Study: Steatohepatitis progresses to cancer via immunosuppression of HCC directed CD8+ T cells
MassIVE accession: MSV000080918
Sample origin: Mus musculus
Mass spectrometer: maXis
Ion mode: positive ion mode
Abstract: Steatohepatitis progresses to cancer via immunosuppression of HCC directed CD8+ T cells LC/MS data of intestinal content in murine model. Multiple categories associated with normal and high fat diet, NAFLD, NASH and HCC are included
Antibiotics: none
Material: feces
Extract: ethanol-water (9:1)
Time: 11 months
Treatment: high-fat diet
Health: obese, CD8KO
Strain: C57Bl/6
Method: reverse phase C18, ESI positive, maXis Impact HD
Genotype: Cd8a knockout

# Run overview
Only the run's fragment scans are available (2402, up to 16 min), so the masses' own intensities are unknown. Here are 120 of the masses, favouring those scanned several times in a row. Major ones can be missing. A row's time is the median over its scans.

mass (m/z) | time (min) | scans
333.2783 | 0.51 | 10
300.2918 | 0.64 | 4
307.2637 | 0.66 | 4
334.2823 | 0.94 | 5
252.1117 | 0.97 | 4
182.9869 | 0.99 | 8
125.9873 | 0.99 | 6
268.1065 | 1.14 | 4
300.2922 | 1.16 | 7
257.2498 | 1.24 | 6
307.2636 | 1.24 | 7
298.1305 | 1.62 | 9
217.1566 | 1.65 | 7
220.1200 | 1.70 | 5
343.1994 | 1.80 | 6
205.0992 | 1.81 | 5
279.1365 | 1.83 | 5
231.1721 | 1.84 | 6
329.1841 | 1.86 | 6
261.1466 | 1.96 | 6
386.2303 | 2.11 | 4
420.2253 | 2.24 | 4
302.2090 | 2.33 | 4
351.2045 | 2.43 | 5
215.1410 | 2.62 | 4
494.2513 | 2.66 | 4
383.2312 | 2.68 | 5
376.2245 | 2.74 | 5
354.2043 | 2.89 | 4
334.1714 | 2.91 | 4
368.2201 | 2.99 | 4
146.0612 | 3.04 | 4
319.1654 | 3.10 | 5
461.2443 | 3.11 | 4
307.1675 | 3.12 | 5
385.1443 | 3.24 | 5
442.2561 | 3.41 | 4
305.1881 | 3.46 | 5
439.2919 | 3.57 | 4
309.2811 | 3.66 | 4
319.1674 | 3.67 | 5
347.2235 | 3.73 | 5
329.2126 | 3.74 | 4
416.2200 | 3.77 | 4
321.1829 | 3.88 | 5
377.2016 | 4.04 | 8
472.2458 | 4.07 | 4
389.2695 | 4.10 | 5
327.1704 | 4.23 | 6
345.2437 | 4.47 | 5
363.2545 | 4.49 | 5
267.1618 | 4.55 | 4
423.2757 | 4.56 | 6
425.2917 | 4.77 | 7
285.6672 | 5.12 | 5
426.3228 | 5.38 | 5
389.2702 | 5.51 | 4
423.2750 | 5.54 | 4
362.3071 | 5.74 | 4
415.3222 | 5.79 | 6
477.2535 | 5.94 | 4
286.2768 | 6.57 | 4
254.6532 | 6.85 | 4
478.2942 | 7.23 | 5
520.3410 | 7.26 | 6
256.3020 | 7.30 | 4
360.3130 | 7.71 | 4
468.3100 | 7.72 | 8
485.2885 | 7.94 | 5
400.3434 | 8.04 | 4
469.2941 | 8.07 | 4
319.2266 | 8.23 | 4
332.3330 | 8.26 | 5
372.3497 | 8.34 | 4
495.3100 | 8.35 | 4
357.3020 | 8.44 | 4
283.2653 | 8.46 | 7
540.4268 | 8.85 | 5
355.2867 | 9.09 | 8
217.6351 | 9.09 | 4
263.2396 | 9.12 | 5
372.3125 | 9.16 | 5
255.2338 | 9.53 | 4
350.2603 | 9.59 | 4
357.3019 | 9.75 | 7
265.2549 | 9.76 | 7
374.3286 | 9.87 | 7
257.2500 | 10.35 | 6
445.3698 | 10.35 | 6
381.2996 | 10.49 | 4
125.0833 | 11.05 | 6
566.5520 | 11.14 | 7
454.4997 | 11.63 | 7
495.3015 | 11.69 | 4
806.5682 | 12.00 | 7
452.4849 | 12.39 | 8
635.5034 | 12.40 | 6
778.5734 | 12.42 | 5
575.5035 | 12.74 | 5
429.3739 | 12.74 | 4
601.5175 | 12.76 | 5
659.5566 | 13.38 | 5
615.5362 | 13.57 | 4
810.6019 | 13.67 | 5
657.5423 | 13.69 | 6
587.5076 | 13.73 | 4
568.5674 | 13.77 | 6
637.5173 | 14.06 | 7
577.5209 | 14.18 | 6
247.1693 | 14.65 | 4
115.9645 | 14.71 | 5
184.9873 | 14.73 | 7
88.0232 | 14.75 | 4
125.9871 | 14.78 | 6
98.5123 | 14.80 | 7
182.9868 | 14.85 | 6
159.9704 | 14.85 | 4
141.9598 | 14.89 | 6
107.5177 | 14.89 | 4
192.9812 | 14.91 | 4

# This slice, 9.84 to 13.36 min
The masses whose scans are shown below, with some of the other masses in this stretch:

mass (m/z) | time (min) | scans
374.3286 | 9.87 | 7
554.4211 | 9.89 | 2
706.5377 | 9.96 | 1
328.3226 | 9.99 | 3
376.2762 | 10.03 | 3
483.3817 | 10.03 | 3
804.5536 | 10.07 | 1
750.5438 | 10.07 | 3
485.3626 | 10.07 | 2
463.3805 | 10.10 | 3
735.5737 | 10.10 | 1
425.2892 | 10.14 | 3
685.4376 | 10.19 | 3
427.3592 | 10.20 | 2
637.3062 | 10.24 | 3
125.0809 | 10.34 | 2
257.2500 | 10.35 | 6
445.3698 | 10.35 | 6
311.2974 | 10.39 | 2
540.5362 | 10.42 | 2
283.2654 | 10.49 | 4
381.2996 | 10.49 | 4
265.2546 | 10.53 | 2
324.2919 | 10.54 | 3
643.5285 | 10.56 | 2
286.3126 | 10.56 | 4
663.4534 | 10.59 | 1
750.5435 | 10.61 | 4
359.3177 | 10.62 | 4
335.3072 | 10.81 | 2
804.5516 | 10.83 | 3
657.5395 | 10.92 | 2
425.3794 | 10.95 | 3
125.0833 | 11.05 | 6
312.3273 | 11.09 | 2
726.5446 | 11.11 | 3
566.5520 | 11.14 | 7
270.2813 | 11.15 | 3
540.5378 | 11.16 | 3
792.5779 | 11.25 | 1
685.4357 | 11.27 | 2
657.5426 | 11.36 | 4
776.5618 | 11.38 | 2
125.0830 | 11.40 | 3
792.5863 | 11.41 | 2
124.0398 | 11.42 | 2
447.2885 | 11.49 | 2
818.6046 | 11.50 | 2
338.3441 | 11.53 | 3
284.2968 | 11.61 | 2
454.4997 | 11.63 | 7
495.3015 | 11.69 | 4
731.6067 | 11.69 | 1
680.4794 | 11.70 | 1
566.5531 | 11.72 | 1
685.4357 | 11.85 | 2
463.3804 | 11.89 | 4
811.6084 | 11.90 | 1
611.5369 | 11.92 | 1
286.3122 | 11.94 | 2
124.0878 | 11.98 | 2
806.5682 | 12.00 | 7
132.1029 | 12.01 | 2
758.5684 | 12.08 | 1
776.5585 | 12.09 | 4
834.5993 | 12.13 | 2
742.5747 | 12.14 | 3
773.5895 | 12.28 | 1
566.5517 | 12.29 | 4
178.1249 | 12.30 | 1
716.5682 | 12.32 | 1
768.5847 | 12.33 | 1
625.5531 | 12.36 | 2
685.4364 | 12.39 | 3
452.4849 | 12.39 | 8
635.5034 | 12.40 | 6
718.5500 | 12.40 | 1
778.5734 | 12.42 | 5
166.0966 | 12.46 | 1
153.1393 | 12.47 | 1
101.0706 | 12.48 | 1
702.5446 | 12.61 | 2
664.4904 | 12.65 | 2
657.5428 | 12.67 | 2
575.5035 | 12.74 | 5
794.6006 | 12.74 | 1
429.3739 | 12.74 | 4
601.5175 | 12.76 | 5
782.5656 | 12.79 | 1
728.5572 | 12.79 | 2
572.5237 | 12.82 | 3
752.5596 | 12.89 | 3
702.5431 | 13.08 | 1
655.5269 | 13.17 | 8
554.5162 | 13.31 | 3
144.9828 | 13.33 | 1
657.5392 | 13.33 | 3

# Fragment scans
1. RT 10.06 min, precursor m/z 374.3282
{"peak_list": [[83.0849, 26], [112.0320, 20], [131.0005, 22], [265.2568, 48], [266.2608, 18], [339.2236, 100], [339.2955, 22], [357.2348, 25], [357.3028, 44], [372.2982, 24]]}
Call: Ion formula probably C21H44NO4+. A better scan would help confirm this. Some main peaks are unassigned, so the spectrum may be mixed.

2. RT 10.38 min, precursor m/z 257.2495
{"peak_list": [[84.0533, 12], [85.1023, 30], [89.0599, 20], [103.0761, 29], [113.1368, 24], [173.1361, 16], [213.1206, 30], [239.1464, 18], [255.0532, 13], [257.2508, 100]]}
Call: [M+H]+ of C16H32O2; a weak lead is Ethyl myristate, CCCCCCCCCCCCCC(=O)OCC or something close to it.

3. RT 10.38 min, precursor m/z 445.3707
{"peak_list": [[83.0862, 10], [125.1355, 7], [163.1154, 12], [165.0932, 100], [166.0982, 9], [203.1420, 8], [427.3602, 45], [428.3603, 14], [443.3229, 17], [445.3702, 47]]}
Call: Ion formula probably C29H49O3+. (p = 0.58).
Peak formulas, by exact mass: 83.0862 C6H11+ | 165.0932 C10H13O2+ | 203.1420 C14H19O+ | 427.3602 C29H47O2+ | 445.3702 C29H49O3+ precursor

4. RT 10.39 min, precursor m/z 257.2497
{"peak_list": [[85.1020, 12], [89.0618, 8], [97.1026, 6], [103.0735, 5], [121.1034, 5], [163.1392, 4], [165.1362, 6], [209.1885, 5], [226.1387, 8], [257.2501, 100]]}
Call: Likely formula C16H32O2 ([M+H]+, ion C16H33O2+).

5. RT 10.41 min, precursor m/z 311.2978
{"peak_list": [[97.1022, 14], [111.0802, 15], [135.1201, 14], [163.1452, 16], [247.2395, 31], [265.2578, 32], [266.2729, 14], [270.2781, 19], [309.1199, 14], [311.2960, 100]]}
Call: Ion formula probably C20H39O2+. A better scan would help confirm this. Some main peaks are unassigned, so the spectrum may be mixed.

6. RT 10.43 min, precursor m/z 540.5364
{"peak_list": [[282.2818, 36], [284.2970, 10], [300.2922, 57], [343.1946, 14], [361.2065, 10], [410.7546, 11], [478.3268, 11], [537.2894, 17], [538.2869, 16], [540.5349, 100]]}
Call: Ion formula probably C34H70NO3+.

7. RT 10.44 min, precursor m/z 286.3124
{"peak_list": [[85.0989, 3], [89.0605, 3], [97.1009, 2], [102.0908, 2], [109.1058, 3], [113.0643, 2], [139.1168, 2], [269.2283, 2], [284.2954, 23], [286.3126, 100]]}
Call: Ion formula probably C18H40NO+. A better scan would help confirm this.

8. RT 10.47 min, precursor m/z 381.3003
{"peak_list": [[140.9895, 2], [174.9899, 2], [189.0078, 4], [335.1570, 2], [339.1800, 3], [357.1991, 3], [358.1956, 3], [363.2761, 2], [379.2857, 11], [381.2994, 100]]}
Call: Ion formula probably C21H42NaO4+. A better scan would help confirm this.

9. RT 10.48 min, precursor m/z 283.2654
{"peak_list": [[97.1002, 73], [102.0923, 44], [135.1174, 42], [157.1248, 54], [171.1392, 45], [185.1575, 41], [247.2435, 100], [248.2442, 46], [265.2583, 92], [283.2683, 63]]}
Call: The ion is C18H35O2+.

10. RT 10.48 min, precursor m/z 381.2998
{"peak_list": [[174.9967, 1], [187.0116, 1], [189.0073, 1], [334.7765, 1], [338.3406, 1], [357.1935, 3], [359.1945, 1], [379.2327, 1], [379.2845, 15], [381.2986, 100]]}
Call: Ion formula probably C21H42NaO4+. A better scan would help confirm this.

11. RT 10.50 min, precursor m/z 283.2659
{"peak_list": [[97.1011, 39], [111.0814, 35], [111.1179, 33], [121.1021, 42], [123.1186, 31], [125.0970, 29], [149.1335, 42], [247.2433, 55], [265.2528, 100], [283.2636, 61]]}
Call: Tentatively the lipid FA 18:1 (C18H34O2, [M+H]+). (p = 0.51).
Peak formulas, by exact mass: 97.1011 C7H13+ | 111.0814 C7H11O+ | 111.1179 C8H15+ | 121.1021 C9H13+ | 123.1186 C9H15+ | 125.0970 C8H13O+ | 149.1335 C11H17+ | 247.2433 C18H31+ | 265.2528 C18H33O+ | 283.2636 C18H35O2+ precursor

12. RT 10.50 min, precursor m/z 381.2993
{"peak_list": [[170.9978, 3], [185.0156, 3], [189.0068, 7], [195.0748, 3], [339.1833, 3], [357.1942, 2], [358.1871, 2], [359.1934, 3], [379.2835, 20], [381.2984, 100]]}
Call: Ion formula probably C21H42NaO4+. A better scan would help confirm this.

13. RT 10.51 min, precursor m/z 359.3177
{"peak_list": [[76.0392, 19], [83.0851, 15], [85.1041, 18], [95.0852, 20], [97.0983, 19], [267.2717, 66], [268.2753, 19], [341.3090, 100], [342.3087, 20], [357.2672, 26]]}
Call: Tentatively the lipid MG 18:0 (C21H42O4, [M+H]+). (p = 0.52).
Peak formulas, by exact mass: 83.0851 C6H11+ | 95.0852 C7H11+ | 267.2717 C18H35O+ | 341.3090 C21H41O3+

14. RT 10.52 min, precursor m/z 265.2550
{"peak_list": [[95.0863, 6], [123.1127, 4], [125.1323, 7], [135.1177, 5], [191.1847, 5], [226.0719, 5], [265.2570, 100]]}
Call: Ion formula probably C18H33O+. A better scan would help confirm this. (p = 0.83).
Peak formulas, by exact mass: 95.0863 C7H11+ | 125.1323 C9H17+ | 135.1177 C10H15+ | 265.2570 C18H33O+ precursor

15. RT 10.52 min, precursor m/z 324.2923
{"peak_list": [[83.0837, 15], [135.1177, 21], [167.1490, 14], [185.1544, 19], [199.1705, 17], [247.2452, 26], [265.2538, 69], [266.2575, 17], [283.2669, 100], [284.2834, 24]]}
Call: Ion formula probably C20H38NO2+. A better scan would help confirm this. (p = 0.81).
Peak formulas, by exact mass: 135.1177 C10H15+ | 185.1544 C11H21O2+ | 199.1705 C12H23O2+ | 247.2452 C18H31+ | 265.2538 C18H33O+ | 283.2669 C18H35O2+

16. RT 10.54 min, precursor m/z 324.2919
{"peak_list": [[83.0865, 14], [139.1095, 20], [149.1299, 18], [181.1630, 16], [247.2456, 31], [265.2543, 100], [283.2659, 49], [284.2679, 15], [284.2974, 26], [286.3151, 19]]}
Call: Ion formula probably C20H38NO2+. A better scan would help confirm this. (p = 0.78).
Peak formulas, by exact mass: 83.0865 C6H11+ | 247.2456 C18H31+ | 265.2543 C18H33O+ | 283.2659 C18H35O2+

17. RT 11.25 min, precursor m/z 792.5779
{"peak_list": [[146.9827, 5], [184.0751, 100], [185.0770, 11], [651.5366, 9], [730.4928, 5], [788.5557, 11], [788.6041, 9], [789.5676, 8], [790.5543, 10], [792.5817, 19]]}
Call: Probably PC 34:1;O2, C42H82NO10P, as [M+H]+. (p = 0.74)

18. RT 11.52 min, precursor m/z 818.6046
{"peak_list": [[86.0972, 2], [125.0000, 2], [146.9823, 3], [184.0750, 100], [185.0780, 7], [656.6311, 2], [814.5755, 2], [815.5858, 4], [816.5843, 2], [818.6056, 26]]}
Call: Likely formula C48H84NO7P ([M+H]+, ion C48H85NO7P+). (p = 0.87) Class: Glycerophospholipids.

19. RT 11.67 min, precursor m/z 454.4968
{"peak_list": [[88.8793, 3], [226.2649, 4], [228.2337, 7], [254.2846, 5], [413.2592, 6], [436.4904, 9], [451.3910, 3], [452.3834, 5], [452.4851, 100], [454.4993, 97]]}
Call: The ion is C30H64NO+.

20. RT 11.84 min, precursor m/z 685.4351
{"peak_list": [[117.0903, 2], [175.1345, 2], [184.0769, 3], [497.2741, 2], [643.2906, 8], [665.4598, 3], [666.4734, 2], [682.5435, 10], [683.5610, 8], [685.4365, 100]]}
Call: The ion is C42H63NaO4P+. Another ion of the same compound would help confirm this.

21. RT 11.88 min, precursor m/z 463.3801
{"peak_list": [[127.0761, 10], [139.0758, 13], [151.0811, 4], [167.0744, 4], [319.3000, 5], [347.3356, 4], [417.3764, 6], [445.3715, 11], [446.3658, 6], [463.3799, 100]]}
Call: Ion formula probably C29H51O4+. A better scan would help confirm this. (p = 0.77).
Peak formulas, by exact mass: 127.0761 C7H11O2+ | 139.0758 C8H11O2+ | 319.3000 C22H39O+ | 347.3356 C24H43O+ | 417.3764 C28H49O2+ | 445.3715 C29H49O3+ | 463.3799 C29H51O4+ precursor

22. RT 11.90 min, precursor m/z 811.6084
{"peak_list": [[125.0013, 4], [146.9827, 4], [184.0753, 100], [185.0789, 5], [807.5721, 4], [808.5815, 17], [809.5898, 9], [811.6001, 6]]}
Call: Probably PC 38:4, C46H84NO8P, as [M+H]+. The selected precursor is its M+1 isotope peak. (p = 0.84)

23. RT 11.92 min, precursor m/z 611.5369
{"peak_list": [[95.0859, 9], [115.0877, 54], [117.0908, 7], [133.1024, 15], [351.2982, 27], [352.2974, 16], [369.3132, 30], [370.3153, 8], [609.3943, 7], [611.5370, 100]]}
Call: [M+H]+ of C36H70N2O5; a weak lead is NAOrn 15:0/16:0, CCCCCCCCCCCCCCC(=O)OC(CCCCCCCC)CCCCCCC(=O)NC(CCCN)C(=O)O or something close to it. (p = 0.61).
Peak formulas, by exact mass: 95.0859 C7H11+ | 115.0877 C5H11N2O+ | 133.1024 C10H13+ | 351.2982 C21H39N2O2+ | 369.3132 C21H41N2O3+ | 611.5370 C36H71N2O5+ precursor

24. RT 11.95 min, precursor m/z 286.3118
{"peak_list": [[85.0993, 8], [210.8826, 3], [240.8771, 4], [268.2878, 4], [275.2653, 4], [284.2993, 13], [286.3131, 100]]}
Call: Ion formula probably C18H40NO+. A better scan would help confirm this.

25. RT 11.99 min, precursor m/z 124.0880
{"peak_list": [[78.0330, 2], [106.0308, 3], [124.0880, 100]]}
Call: The ion is C6H10N3+. A better scan would help confirm this.

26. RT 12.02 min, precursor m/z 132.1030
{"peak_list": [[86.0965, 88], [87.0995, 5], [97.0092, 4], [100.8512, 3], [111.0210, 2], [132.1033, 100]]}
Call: [M+H]+ of C6H13NO2; a weak lead is Leucine, CC(C)CC(N)C(=O)O or something close to it. (p = 0.64). Class: Carboxylic acids and derivatives.
Peak formulas, by exact mass: 86.0965 C5H12N+ | 132.1033 C6H14NO2+ precursor

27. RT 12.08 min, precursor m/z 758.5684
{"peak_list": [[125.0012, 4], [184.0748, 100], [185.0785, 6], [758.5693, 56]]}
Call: Tentatively the lipid PC 34:2 (C42H80NO8P, [M+H]+). (p = 0.54)

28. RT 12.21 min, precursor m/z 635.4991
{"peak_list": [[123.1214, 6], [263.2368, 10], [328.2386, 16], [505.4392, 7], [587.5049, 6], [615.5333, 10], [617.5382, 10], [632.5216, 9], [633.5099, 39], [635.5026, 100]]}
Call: Ion formula probably C40H68NaO4+. A better scan would help confirm this.

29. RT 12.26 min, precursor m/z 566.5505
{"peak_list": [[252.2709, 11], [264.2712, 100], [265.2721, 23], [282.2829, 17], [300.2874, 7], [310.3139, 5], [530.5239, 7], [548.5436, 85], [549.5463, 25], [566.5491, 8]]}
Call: Tentatively the lipid Cer 36:1;O2 (C36H71NO3, [M+H]+). (p = 0.69).
Peak formulas, by exact mass: 252.2709 C17H34N+ | 264.2712 C18H34N+ | 282.2829 C18H36NO+ | 310.3139 C20H40NO+ | 548.5436 C36H70NO2+ | 566.5491 C36H72NO3+ precursor

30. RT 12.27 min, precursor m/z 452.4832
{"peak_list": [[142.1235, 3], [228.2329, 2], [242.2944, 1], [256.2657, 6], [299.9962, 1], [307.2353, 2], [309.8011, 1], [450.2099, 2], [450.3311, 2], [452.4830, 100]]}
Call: Likely formula C30H61NO ([M+H]+, ion C30H62NO+).

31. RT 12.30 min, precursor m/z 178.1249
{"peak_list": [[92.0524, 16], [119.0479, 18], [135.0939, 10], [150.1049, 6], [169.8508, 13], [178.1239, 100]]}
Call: The ion is C11H16NO+. A better scan would help confirm this.

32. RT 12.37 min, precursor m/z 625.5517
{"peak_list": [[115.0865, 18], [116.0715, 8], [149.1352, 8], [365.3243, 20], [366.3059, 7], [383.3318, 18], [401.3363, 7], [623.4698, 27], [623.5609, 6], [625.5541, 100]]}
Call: Ion formula probably C37H73N2O5+. (p = 0.64).
Peak formulas, by exact mass: 115.0865 C5H11N2O+ | 116.0715 C5H10NO2+ | 366.3059 C22H40NO3+ | 383.3318 C22H43N2O3+ | 401.3363 C22H45N2O4+ | 625.5541 C37H73N2O5+ precursor

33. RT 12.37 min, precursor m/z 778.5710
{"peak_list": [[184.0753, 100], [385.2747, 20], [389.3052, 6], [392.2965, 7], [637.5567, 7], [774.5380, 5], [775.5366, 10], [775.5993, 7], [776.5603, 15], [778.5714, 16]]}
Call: Ion formula probably C45H81NO7P+. (p = 0.80). Class: Glycerophospholipids.
Peak formulas, by exact mass: 389.3052 C25H41O3+ | 778.5714 C45H81NO7P+ precursor

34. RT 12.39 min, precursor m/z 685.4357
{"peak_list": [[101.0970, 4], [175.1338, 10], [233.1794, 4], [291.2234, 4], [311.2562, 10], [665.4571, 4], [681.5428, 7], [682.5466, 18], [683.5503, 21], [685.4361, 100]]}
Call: Ion formula probably C42H63NaO4P+. Another ion of the same compound would help confirm this.

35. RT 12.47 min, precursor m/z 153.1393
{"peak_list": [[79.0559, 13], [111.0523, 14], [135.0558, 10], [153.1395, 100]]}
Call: The ion is C9H17N2+. A better scan would help confirm this.

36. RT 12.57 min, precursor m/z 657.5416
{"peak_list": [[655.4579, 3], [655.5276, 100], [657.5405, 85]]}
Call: The ion is C40H74NaO5+.

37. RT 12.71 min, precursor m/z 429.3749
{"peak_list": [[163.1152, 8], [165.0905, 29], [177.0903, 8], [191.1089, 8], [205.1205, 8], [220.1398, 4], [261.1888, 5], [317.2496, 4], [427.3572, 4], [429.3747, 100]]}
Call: Ion formula probably C29H49O2+. (p = 0.80).
Peak formulas, by exact mass: 165.0905 C10H13O2+ | 177.0903 C11H13O2+ | 191.1089 C12H15O2+ | 261.1888 C17H25O2+ | 317.2496 C21H33O2+ | 429.3747 C29H49O2+ precursor

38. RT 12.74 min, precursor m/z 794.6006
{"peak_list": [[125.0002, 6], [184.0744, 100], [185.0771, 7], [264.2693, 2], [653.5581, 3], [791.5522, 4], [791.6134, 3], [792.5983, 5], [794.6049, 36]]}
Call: Probably PC O-38:5, C46H84NO7P, as [M+H]+. (p = 0.83).
Peak formulas, by exact mass: 125.0002 C2H6O4P+ | 184.0744 C5H15NO4P+ | 794.6049 C46H85NO7P+ precursor

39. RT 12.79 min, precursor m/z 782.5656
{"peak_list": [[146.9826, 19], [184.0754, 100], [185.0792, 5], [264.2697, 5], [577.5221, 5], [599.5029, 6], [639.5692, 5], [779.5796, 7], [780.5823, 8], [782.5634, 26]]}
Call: Ion formula probably C42H82NNaO8P+. (p = 0.66). Class: Glycerophospholipids.
Peak formulas, by exact mass: 146.9826 C2H5NaO4P+ | 782.5634 C42H82NNaO8P+ precursor

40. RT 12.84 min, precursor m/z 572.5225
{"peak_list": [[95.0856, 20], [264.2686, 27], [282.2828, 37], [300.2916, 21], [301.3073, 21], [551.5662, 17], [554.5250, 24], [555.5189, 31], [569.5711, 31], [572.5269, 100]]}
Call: Ion formula probably C34H70NO5+. A better scan would help confirm this.

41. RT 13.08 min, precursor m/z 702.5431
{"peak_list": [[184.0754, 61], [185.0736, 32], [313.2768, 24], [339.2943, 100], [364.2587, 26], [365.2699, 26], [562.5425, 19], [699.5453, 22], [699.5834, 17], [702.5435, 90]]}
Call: Ion formula probably C39H77NO7P+. (p = 0.74). Class: Glycerophospholipids.
Peak formulas, by exact mass: 313.2768 C19H37O3+ | 364.2587 C18H39NO4P+ | 365.2699 C22H37O4+ | 702.5435 C39H77NO7P+ precursor

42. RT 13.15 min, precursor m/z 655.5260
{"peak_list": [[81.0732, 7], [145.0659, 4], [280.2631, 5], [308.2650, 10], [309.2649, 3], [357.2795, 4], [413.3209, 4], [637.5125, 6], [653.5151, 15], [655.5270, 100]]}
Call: The ion is C37H71N2O7+. A better scan would help confirm this.

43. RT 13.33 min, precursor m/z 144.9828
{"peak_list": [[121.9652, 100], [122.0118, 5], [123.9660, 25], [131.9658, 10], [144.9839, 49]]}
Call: Ion formula probably C5H2N2NaS+. A better scan would help confirm this. Some main peaks are unassigned, so the spectrum may be mixed.

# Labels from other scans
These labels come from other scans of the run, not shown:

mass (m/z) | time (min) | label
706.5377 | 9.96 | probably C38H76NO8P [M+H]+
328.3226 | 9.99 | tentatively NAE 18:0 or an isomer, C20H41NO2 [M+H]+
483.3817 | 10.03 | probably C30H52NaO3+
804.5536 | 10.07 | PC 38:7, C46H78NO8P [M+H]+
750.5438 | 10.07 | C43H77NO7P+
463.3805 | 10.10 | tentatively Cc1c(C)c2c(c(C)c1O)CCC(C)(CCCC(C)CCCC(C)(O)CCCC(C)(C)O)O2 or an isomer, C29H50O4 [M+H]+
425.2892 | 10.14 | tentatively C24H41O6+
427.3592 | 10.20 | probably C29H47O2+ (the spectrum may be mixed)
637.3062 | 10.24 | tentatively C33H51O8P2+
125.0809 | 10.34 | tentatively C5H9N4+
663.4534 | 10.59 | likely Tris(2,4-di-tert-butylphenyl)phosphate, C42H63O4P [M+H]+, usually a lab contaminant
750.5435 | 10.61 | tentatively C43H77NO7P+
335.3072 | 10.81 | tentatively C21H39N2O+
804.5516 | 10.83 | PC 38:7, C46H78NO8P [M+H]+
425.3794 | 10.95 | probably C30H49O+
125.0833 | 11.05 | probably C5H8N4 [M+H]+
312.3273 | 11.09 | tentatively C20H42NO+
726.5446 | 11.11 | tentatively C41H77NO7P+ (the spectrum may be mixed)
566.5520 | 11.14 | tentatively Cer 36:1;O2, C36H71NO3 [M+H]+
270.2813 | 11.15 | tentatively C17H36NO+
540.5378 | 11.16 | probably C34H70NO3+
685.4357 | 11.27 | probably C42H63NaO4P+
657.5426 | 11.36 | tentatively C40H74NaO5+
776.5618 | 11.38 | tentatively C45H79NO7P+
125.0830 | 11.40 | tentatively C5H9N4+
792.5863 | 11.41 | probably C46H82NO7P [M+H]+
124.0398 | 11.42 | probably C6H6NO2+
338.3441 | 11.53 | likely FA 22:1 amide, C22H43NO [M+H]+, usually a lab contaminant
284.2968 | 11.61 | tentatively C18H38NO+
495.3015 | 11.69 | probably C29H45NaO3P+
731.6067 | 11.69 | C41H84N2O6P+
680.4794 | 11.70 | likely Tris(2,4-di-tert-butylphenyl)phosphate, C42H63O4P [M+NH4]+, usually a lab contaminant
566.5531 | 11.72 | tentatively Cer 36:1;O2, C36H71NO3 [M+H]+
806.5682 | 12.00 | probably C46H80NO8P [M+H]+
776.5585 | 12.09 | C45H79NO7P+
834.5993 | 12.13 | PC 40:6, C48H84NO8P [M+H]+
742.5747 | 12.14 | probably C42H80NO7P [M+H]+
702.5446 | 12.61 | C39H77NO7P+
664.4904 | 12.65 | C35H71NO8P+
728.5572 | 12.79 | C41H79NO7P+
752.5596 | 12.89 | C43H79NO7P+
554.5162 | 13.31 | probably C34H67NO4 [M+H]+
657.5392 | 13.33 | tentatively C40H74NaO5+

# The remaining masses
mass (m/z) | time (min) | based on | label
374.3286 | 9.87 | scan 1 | tentatively C21H44NO4+ (the spectrum may be mixed)
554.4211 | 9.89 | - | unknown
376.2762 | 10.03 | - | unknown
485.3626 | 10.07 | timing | probably [M+Na]+ of the molecule that gives 463.3805 (C29H50O4)
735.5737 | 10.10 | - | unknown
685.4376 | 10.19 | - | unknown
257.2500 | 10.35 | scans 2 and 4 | tentatively Ethyl myristate or an isomer, C16H32O2 [M+H]+
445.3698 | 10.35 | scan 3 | tentatively C29H49O3+
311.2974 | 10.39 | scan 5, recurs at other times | tentatively C20H39O2+ (the spectrum may be mixed) (perhaps background, or a peak's tail)
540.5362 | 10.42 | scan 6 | tentatively C34H70NO3+
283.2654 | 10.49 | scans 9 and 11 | tentatively FA 18:1, C18H34O2 [M+H]+
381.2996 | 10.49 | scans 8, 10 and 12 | tentatively C21H42NaO4+
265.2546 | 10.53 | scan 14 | tentatively C18H33O+
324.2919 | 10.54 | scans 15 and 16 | tentatively C20H38NO2+
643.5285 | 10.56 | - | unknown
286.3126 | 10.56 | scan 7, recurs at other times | tentatively C18H40NO+ (perhaps background, or a peak's tail)
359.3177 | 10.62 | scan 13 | tentatively MG 18:0, C21H42O4 [M+H]+
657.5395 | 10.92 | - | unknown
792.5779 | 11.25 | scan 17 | likely PC 34:1;O2, C42H82NO10P [M+H]+
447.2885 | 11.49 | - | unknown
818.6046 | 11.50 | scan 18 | probably C48H84NO7P [M+H]+
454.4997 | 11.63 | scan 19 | probably C30H64NO+
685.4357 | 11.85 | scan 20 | probably C42H63NaO4P+
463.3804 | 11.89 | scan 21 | tentatively C29H51O4+
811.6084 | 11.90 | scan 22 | perhaps an isotope peak of C46H85NO8P+
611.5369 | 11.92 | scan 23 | tentatively NAOrn 15:0/16:0 or an isomer, C36H70N2O5 [M+H]+
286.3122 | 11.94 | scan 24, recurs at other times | tentatively C18H40NO+ (perhaps background, or a peak's tail)
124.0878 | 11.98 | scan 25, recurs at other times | probably C6H10N3+ (perhaps background, or a peak's tail)
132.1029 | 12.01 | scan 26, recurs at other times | tentatively Leucine or an isomer, C6H13NO2 [M+H]+ (perhaps background, or a peak's tail)
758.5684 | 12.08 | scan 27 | tentatively PC 34:2, C42H80NO8P [M+H]+
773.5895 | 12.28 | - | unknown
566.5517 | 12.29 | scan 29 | tentatively Cer 36:1;O2, C36H71NO3 [M+H]+
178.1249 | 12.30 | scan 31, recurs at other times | probably C11H16NO+ (perhaps background, or a peak's tail)
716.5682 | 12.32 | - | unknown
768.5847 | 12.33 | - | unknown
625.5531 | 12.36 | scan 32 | tentatively C37H73N2O5+
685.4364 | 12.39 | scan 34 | tentatively C42H63NaO4P+
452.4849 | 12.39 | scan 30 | probably C30H61NO [M+H]+
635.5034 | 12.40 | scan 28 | tentatively C40H68NaO4+
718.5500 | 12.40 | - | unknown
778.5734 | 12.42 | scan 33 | tentatively C45H81NO7P+
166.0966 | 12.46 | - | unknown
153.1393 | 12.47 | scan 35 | probably C9H17N2+
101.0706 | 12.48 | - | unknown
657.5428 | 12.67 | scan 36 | probably C40H74NaO5+
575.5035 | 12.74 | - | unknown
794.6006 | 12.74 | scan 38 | likely PC O-38:5, C46H84NO7P [M+H]+
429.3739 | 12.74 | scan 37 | tentatively C29H49O2+
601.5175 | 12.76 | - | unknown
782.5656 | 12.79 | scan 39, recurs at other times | tentatively C42H82NNaO8P+ (perhaps background, or a peak's tail)
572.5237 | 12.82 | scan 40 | tentatively C34H70NO5+
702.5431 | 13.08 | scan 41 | tentatively C39H77NO7P+
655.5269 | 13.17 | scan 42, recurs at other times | probably C37H71N2O7+ (perhaps background, or a peak's tail)
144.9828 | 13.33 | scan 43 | tentatively C5H2N2NaS+ (the spectrum may be mixed)

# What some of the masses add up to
- At 10.10 min, 2 masses probably come from one molecule, tentatively Cc1c(C)c2c(c(C)c1O)CCC(C)(CCCC(C)CCCC(C)(O)CCCC(C)(C)O)O2 or an isomer (C29H50O4): 463.3805 [M+H]+ and 485.3626 [M+Na]+.